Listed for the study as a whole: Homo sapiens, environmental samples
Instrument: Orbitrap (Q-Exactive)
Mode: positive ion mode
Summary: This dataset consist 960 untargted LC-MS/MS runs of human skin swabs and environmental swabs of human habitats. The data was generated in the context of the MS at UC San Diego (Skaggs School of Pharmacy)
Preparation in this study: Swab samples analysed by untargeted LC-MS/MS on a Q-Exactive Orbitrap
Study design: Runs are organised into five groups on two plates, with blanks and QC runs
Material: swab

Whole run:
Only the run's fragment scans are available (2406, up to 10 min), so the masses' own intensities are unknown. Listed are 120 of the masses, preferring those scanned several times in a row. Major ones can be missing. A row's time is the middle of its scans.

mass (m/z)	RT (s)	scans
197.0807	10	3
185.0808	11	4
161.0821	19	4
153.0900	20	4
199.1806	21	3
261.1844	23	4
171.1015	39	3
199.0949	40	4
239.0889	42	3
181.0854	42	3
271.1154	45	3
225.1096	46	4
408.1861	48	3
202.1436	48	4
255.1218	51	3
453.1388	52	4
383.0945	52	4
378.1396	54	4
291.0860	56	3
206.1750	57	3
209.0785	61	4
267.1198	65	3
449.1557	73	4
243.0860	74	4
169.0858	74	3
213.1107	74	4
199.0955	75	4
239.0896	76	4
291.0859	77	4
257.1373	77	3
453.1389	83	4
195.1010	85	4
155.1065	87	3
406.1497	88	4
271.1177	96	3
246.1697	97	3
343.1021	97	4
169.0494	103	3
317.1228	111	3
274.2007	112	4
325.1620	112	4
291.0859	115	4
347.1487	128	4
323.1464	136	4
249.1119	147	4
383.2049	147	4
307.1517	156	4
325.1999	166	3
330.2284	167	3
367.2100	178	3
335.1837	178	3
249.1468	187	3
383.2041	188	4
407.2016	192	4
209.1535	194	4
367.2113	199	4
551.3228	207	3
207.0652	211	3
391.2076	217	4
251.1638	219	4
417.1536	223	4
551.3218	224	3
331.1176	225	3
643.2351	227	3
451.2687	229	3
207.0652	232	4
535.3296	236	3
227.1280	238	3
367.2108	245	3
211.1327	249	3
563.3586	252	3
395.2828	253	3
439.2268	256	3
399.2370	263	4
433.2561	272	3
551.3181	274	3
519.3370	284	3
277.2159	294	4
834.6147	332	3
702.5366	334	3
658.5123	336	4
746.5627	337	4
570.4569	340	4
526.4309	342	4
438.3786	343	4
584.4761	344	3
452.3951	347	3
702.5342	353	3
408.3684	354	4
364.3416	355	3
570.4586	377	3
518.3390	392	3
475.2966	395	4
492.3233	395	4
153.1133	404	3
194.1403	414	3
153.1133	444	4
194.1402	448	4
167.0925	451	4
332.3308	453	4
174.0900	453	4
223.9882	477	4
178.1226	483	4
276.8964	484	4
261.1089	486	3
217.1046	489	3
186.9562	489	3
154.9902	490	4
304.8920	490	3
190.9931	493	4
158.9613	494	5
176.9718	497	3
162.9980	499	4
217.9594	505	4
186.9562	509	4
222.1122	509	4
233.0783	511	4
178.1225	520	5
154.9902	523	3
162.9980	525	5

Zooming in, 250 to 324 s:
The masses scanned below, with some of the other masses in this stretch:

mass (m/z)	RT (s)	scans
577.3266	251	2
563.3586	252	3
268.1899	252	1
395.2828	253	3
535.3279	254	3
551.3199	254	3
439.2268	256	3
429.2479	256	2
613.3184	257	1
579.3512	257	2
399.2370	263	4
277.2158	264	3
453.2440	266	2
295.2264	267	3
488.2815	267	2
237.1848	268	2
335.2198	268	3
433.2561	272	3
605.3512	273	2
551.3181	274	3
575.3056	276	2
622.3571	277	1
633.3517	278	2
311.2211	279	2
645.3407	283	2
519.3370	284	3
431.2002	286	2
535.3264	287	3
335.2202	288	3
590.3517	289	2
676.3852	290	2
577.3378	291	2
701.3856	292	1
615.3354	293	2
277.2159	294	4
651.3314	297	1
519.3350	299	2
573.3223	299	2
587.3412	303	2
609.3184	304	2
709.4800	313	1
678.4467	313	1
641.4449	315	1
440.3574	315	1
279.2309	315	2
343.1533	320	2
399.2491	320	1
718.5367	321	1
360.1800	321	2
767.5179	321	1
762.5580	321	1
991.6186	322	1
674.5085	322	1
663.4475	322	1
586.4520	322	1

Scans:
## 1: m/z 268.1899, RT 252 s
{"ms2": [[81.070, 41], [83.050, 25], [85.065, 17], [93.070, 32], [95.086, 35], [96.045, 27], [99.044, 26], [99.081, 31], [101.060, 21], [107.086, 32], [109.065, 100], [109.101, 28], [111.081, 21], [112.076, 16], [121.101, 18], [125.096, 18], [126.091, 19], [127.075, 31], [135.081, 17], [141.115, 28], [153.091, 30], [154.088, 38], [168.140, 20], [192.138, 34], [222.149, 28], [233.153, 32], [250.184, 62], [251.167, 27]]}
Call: Neutral losses: H2O + NH3 to 233.153, C2H6O to 222.149. Small ions: 127.075 C7H11O2+, 126.091 C7H12NO+, 112.076 C6H10NO+, 111.081 C7H11O+, 109.101 C8H13+, 109.065 C7H9O+, 107.086 C8H11+, 101.060 C5H9O2+, 99.081 C6H11O+, 99.044 C5H7O2+, 96.045 C5H6NO+, 95.086 C7H11+, 93.070 C7H9+, 85.065 C5H9O+, 83.050 C5H7O+, 81.070 C6H9+.

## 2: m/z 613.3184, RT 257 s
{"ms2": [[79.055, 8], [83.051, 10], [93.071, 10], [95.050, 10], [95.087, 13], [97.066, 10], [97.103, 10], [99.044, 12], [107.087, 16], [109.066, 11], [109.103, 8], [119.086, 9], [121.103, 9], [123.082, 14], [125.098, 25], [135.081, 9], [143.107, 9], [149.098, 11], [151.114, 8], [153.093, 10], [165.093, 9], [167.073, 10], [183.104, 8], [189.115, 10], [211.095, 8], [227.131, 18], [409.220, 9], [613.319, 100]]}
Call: Best ion formula, uncertain: C29H50NaO12+. This ion alone may not settle the call. Much of the strong signal is not assigned to this ion.

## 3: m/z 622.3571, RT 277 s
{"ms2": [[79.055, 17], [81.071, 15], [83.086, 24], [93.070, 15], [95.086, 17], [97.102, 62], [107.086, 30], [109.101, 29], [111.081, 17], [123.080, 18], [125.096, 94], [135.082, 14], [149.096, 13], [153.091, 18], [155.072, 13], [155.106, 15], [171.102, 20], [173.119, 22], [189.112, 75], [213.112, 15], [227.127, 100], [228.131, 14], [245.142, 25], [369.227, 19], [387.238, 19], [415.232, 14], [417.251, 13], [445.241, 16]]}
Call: Formula candidates: C33H52NO10+, score 0.55. Assuming C33H52NO10+: fragments: 445.241 C22H37O9+, 415.232 C21H35O8+, 387.238 C20H35O7+, 369.227 C20H33O6+, 227.127 C12H19O4+, 213.112 C11H17O4+, 189.112 C9H17O4+, 171.102 C9H15O3+, 155.106 C9H15O2+, 111.081 C7H11O+, 109.101 C8H13+, 107.086 C8H11+, 97.102 C7H13+, 95.086 C7H11+, 93.070 C7H9+, 83.086 C6H11+, 79.055 C6H7+.

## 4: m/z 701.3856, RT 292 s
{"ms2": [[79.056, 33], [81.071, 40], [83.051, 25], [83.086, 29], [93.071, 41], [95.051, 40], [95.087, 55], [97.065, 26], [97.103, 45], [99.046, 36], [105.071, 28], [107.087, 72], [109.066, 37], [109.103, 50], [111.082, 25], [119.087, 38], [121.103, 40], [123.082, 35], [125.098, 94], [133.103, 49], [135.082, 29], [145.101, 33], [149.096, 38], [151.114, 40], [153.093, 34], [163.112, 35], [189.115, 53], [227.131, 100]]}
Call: Small ions: 145.101 C11H13+, 97.065 C6H9O+, 83.086 C6H11+.

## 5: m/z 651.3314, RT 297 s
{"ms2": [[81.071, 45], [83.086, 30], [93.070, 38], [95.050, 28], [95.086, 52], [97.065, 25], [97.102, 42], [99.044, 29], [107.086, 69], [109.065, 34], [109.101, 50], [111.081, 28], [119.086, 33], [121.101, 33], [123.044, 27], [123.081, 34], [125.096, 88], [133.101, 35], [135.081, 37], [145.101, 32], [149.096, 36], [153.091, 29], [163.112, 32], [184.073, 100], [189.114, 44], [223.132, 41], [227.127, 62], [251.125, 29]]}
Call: Formula candidates: C41H47O7+, score 0.35. Small ions: 145.101 C11H13+, 119.086 C9H11+, 111.081 C7H11O+, 109.101 C8H13+, 109.065 C7H9O+, 107.086 C8H11+, 99.044 C5H7O2+, 97.102 C7H13+, 97.065 C6H9O+, 95.086 C7H11+, 95.050 C6H7O+, 93.070 C7H9+, 83.086 C6H11+, 81.071 C6H9+.

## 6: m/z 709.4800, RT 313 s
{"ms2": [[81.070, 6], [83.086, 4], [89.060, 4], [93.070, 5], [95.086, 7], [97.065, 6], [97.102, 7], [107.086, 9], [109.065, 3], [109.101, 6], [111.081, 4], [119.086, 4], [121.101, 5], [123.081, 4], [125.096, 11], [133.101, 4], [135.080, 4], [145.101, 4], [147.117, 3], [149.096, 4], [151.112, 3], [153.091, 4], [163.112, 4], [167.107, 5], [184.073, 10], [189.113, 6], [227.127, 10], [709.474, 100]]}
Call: Formula candidates: C40H70O8P+, score 0.59. If right, neutral C40H69O8P, [M+H]+. Assuming C40H70O8P+: fragments: 227.127 C12H19O4+, 189.113 C9H17O4+, 167.107 C10H15O2+, 163.112 C11H15O+, 151.112 C10H15O+, 147.117 C11H15+, 145.101 C11H13+, 119.086 C9H11+, 111.081 C7H11O+, 109.101 C8H13+, 109.065 C7H9O+, 107.086 C8H11+, 97.102 C7H13+, 97.065 C6H9O+, 95.086 C7H11+, 93.070 C7H9+, 83.086 C6H11+, 81.070 C6H9+.

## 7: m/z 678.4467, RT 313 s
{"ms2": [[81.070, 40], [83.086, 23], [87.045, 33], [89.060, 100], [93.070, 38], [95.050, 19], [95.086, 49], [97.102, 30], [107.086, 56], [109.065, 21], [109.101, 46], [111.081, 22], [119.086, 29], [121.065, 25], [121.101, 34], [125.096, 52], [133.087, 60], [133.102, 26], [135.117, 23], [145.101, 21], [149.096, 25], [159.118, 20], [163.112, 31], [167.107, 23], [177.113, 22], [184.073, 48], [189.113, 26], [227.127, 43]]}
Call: Small ions: 145.101 C11H13+, 135.117 C10H15+, 121.065 C8H9O+, 119.086 C9H11+, 111.081 C7H11O+, 109.101 C8H13+, 109.065 C7H9O+, 107.086 C8H11+, 97.102 C7H13+, 95.086 C7H11+, 95.050 C6H7O+, 93.070 C7H9+, 89.060 C4H9O2+, 87.045 C4H7O2+, 83.086 C6H11+, 81.070 C6H9+.

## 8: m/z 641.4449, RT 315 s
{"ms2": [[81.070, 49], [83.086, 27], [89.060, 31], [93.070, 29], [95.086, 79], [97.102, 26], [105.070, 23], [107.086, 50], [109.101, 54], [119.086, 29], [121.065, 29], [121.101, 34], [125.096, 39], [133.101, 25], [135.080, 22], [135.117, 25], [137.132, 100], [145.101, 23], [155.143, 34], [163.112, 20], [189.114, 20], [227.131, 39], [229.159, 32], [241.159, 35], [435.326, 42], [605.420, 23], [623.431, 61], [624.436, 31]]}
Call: Tentatively CCCCCCCCCCCC(=O)OCCOCCOCCOCCOCCOCCOCCOCCOCCOCCO or a related isomer (C32H64O12, [M+H]+). This scan alone may not settle the call.
Assigned peaks:
- 81.070 C6H9+
- 83.086 C6H11+
- 89.060 C4H9O2+
- 93.070 C7H9+
- 95.086 C7H11+
- 97.102 C7H13+
- 105.070 C8H9+
- 107.086 C8H11+
- 109.101 C8H13+
- 119.086 C9H11+
- 121.065 C8H9O+
- 135.117 C10H15+
- 137.132 C10H17+
- 145.101 C11H13+
- 155.143 C10H19O+
- 163.112 C11H15O+
- 229.159 C16H21O+
- 241.159 C17H21O+

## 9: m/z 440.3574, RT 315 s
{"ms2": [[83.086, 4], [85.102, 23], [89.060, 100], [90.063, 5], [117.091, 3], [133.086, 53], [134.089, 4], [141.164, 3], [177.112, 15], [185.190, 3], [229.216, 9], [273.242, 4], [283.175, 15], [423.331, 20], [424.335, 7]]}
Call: Tentatively CCCCCCCCCCOCCOCCOCCOCCOCCOCCO or a related isomer (C22H46O7, [M+NH4]+).
Assigned peaks:
- 85.102 C6H13+
- 89.060 C4H9O2+
- 177.112 C8H17O4+
- 229.216 C14H29O2+
- 283.175 C12H27O7+
- 423.331 C22H47O7+ (loss of NH3)
Candidates for C22H46O7 [M+NH4]+, with the chance of each:
- 0.40 CCCCCCCCCCOCCOCCOCCOCCOCCOCCO
- 0.06 CC(C)CCCCCCCOCCOCCOCCOCCOCCOCCO
- 0.54 something else

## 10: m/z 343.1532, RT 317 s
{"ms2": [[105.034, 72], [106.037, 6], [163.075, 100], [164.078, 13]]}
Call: [M+H]+ of C20H22O5; best candidate, uncertain: Di(propylene glycol) dibenzoate, CC(COCC(C)OC(=O)c1ccccc1)OC(=O)c1ccccc1.
Assigned peaks:
- 105.034 C7H5O+
- 163.075 C10H11O2+
Candidates for C20H22O5 [M+H]+, with the chance of each:
- 0.61 Di(propylene glycol) dibenzoate, CC(COCC(C)OC(=O)c1ccccc1)OC(=O)c1ccccc1
- 0.11 2-(2-benzoyloxypropoxy)propyl benzoate, CC(COC(=O)c1ccccc1)OCC(C)OC(=O)c1ccccc1
- 0.10 3-(3-benzoyloxypropoxy)propyl benzoate, O=C(OCCCOCCCOC(=O)c1ccccc1)c1ccccc1
- 0.09 2-(1-benzoyloxypropan-2-yloxy)propyl benzoate, CC(COC(=O)c1ccccc1)OC(C)COC(=O)c1ccccc1
- 0.09 something else

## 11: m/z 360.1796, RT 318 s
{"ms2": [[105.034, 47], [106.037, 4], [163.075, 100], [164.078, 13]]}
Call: Elutes with scan 10, and together they fit one molecule, C20H22O5, as [M+H]+ there and [M+NH4]+ here. [M+NH4]+ of C20H22O5; best candidate, uncertain: Di(propylene glycol) dibenzoate, CC(COCC(C)OC(=O)c1ccccc1)OC(=O)c1ccccc1.
Assigned peaks:
- 105.034 C7H5O+
- 163.075 C10H11O2+
Candidates for C20H22O5 [M+NH4]+, with the chance of each:
- 0.63 Di(propylene glycol) dibenzoate, CC(COCC(C)OC(=O)c1ccccc1)OC(=O)c1ccccc1
- 0.14 2-(2-benzoyloxypropoxy)propyl benzoate, CC(COC(=O)c1ccccc1)OCC(C)OC(=O)c1ccccc1
- 0.06 2-(1-benzoyloxypropan-2-yloxy)propyl benzoate, CC(COC(=O)c1ccccc1)OC(C)COC(=O)c1ccccc1
- 0.04 3-(3-benzoyloxypropoxy)propyl benzoate, O=C(OCCCOCCCOC(=O)c1ccccc1)c1ccccc1
- 0.13 something else

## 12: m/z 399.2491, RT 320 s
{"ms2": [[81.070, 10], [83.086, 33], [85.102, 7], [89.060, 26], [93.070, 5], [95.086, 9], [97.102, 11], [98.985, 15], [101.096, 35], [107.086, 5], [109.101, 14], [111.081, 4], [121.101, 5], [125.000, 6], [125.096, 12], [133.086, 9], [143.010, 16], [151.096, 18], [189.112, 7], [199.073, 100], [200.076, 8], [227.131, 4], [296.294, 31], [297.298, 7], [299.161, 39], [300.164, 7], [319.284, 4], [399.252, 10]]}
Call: [M+H]+ of C18H39O7P, probably Tri(butoxyethyl)phosphate, CCCCOCCOP(=O)(OCCOCCCC)OCCOCCCC. Class: Organic phosphoric acids and derivatives.
Assigned peaks:
- 81.070 C6H9+
- 83.086 C6H11+
- 85.102 C6H13+
- 89.060 C4H9O2+
- 93.070 C7H9+
- 95.086 C7H11+
- 97.102 C7H13+
- 98.985 H4O4P+
- 101.096 C6H13O+ (piece *CCOCCCC)
- 107.086 C8H11+
- 109.101 C8H13+
- 111.081 C7H11O+
- 125.000 C2H6O4P+
- 143.010 C2H8O5P+
- 151.096 C6H15O4+
- 189.112 C9H17O4+
- 199.073 C6H16O5P+
- 299.161 C12H28O6P+ (piece *OP(=O)(OCCOCCCC)OCCOCCCC)
- 319.284 C18H39O4+ (loss of HPO3)
- 399.252 precursor
Candidates for C18H39O7P [M+H]+, with the chance of each:
- 0.88 Tri(butoxyethyl)phosphate, CCCCOCCOP(=O)(OCCOCCCC)OCCOCCCC
- 0.12 something else

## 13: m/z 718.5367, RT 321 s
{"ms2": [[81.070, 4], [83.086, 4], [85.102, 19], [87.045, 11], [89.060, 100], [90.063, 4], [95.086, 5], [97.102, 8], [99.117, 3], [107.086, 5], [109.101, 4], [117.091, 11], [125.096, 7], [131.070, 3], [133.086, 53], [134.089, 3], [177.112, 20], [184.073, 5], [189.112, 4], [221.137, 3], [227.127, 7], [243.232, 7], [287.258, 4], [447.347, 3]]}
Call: Formula candidates: C39H77NO8P+, score 0.84. If right, neutral C39H76NO8P, [M+H]+. Assuming C39H77NO8P+: peaks explained: 243.232 C15H31O2+, 227.127 C12H19O4+, 189.112 C9H17O4+, 184.073 C5H15NO4P+, 117.091 C6H13O2+, 109.101 C8H13+, 107.086 C8H11+, 97.102 C7H13+, 95.086 C7H11+, 87.045 C4H7O2+, 85.102 C6H13+, 83.086 C6H11+.

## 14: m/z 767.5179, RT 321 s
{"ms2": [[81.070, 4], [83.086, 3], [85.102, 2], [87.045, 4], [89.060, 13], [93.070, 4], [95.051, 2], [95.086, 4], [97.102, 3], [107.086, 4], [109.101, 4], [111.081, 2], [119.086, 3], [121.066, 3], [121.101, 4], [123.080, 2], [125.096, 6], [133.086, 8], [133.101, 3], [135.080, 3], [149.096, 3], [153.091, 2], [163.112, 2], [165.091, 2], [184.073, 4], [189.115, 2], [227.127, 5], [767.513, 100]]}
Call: Small ions: 119.086 C9H11+, 111.081 C7H11O+, 109.101 C8H13+, 107.086 C8H11+, 97.102 C7H13+, 95.086 C7H11+, 93.070 C7H9+, 89.060 C4H9O2+, 87.045 C4H7O2+, 85.102 C6H13+, 83.086 C6H11+, 81.070 C6H9+.

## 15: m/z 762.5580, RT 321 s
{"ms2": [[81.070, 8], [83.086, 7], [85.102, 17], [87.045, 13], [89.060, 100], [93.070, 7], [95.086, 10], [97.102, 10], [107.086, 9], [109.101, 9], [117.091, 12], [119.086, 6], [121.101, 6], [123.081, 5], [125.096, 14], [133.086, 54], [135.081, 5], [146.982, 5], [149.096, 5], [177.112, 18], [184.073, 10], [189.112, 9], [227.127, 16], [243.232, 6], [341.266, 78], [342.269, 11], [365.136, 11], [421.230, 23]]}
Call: Likely formula C37H76O14 ([M+NH4]+, ion C37H80NO14+). This scan alone may not settle the call.
Assigned peaks:
- 81.070 C6H9+
- 83.086 C6H11+
- 85.102 C6H13+
- 87.045 C4H7O2+
- 89.060 C4H9O2+
- 93.070 C7H9+
- 95.086 C7H11+
- 97.102 C7H13+
- 107.086 C8H11+
- 109.101 C8H13+
- 117.091 C6H13O2+
- 119.086 C9H11+
- 177.112 C8H17O4+
- 189.112 C9H17O4+
- 227.127 C12H19O4+
- 243.232 C15H31O2+
Candidates for C37H76O14 [M+NH4]+, with the chance of each:
- 0.33 CCCCCCCCCCCOCCOCCOCCOCCOCCOCCOCCOCCOCCOCCOCCOCCOCCO
- 0.67 something else

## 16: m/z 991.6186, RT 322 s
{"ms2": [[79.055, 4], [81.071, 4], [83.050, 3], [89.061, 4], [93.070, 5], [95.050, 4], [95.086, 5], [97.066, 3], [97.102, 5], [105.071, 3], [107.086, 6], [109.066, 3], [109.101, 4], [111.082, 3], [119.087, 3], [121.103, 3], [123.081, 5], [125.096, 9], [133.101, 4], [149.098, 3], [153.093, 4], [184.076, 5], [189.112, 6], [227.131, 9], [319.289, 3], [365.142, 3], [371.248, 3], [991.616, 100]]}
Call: Small ions: 109.101 C8H13+, 107.086 C8H11+, 97.102 C7H13+, 95.086 C7H11+, 93.070 C7H9+.

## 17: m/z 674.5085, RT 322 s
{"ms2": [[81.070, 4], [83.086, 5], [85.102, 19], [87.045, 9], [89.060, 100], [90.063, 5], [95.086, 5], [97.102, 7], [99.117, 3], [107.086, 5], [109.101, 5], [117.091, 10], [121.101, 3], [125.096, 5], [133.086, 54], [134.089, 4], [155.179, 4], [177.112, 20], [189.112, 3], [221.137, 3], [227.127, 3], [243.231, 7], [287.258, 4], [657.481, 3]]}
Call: Small ions: 117.091 C6H13O2+, 107.086 C8H11+, 97.102 C7H13+, 89.060 C4H9O2+, 87.045 C4H7O2+, 85.102 C6H13+.

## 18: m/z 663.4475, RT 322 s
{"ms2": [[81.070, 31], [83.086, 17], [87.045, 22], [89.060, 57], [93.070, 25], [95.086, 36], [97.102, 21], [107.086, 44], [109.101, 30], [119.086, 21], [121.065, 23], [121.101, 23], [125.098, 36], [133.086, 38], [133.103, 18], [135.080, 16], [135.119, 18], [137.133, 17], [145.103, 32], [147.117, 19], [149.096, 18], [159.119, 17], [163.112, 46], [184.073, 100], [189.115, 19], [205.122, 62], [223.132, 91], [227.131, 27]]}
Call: Small ions: 147.117 C11H15+, 137.133 C10H17+, 121.065 C8H9O+, 119.086 C9H11+, 109.101 C8H13+, 107.086 C8H11+, 97.102 C7H13+, 95.086 C7H11+, 93.070 C7H9+, 89.060 C4H9O2+, 87.045 C4H7O2+, 83.086 C6H11+, 81.070 C6H9+.

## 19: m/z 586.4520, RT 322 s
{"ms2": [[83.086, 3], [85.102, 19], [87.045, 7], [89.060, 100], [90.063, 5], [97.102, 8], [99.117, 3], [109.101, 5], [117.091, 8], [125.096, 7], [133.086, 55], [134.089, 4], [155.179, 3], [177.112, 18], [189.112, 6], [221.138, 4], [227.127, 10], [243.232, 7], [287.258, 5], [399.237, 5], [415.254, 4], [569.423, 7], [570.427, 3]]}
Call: Tentatively CCCCCCCCCCCOCCOCCOCCOCCOCCOCCOCCOCCOCCO or a related isomer (C29H60O10, [M+NH4]+). Class: Organooxygen compounds.
Assigned peaks:
- 85.102 C6H13+
- 87.045 C4H7O2+
- 89.060 C4H9O2+
- 97.102 C7H13+
- 109.101 C8H13+
- 117.091 C6H13O2+
- 177.112 C8H17O4+
- 189.112 C9H17O4+
- 227.127 C12H19O4+
- 243.232 C15H31O2+
- 287.258 C17H35O3+

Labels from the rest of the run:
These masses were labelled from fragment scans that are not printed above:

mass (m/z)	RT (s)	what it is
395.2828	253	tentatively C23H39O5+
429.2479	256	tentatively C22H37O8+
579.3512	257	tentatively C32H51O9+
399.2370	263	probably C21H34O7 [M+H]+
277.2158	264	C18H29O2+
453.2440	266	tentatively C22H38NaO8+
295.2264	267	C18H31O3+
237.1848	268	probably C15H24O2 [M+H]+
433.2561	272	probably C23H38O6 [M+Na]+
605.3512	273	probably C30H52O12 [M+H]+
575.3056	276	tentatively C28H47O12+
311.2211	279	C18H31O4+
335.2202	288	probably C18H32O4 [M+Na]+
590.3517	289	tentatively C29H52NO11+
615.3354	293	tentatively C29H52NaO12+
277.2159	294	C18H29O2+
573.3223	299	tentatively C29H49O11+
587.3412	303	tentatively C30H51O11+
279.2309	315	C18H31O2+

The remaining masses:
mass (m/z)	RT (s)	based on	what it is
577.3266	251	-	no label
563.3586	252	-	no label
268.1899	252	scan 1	no label
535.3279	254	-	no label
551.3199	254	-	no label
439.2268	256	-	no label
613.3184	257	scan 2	tentatively C29H50NaO12+ (the spectrum may be mixed)
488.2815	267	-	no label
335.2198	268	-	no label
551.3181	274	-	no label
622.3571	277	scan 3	no label
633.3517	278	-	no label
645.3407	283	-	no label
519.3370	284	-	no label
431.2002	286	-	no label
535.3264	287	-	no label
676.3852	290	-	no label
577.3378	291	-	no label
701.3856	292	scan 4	no label
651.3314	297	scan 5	no label
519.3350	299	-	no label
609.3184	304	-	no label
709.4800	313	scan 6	no label
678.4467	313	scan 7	no label
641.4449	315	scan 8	tentatively CCCCCCCCCCCC(=O)OCCOCCOCCOCCOCCOCCOCCOCCOCCOCCO or an isomer, C32H64O12 [M+H]+, usually a lab contaminant
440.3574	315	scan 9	tentatively CCCCCCCCCCOCCOCCOCCOCCOCCOCCO or an isomer, C22H46O7 [M+NH4]+, usually a lab contaminant
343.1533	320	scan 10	tentatively Di(propylene glycol) dibenzoate, C20H22O5 [M+H]+, usually a lab contaminant
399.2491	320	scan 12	likely Tri(butoxyethyl)phosphate, C18H39O7P [M+H]+, usually a lab contaminant
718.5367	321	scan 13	no label
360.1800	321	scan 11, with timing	probably [M+NH4]+ of the molecule that gives 343.1533 (tentatively Di(propylene glycol) dibenzoate), usually a lab contaminant
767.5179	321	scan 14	no label
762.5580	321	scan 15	probably C37H76O14 [M+NH4]+
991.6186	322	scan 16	no label
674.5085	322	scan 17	no label
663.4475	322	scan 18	no label
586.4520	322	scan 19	tentatively CCCCCCCCCCCOCCOCCOCCOCCOCCOCCOCCOCCOCCO or an isomer, C29H60O10 [M+NH4]+, usually a lab contaminant

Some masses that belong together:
- At 320 s, 2 masses probably come from one molecule, tentatively Di(propylene glycol) dibenzoate (C20H22O5), usually a lab contaminant: 343.1533 [M+H]+ and 360.1800 [M+NH4]+.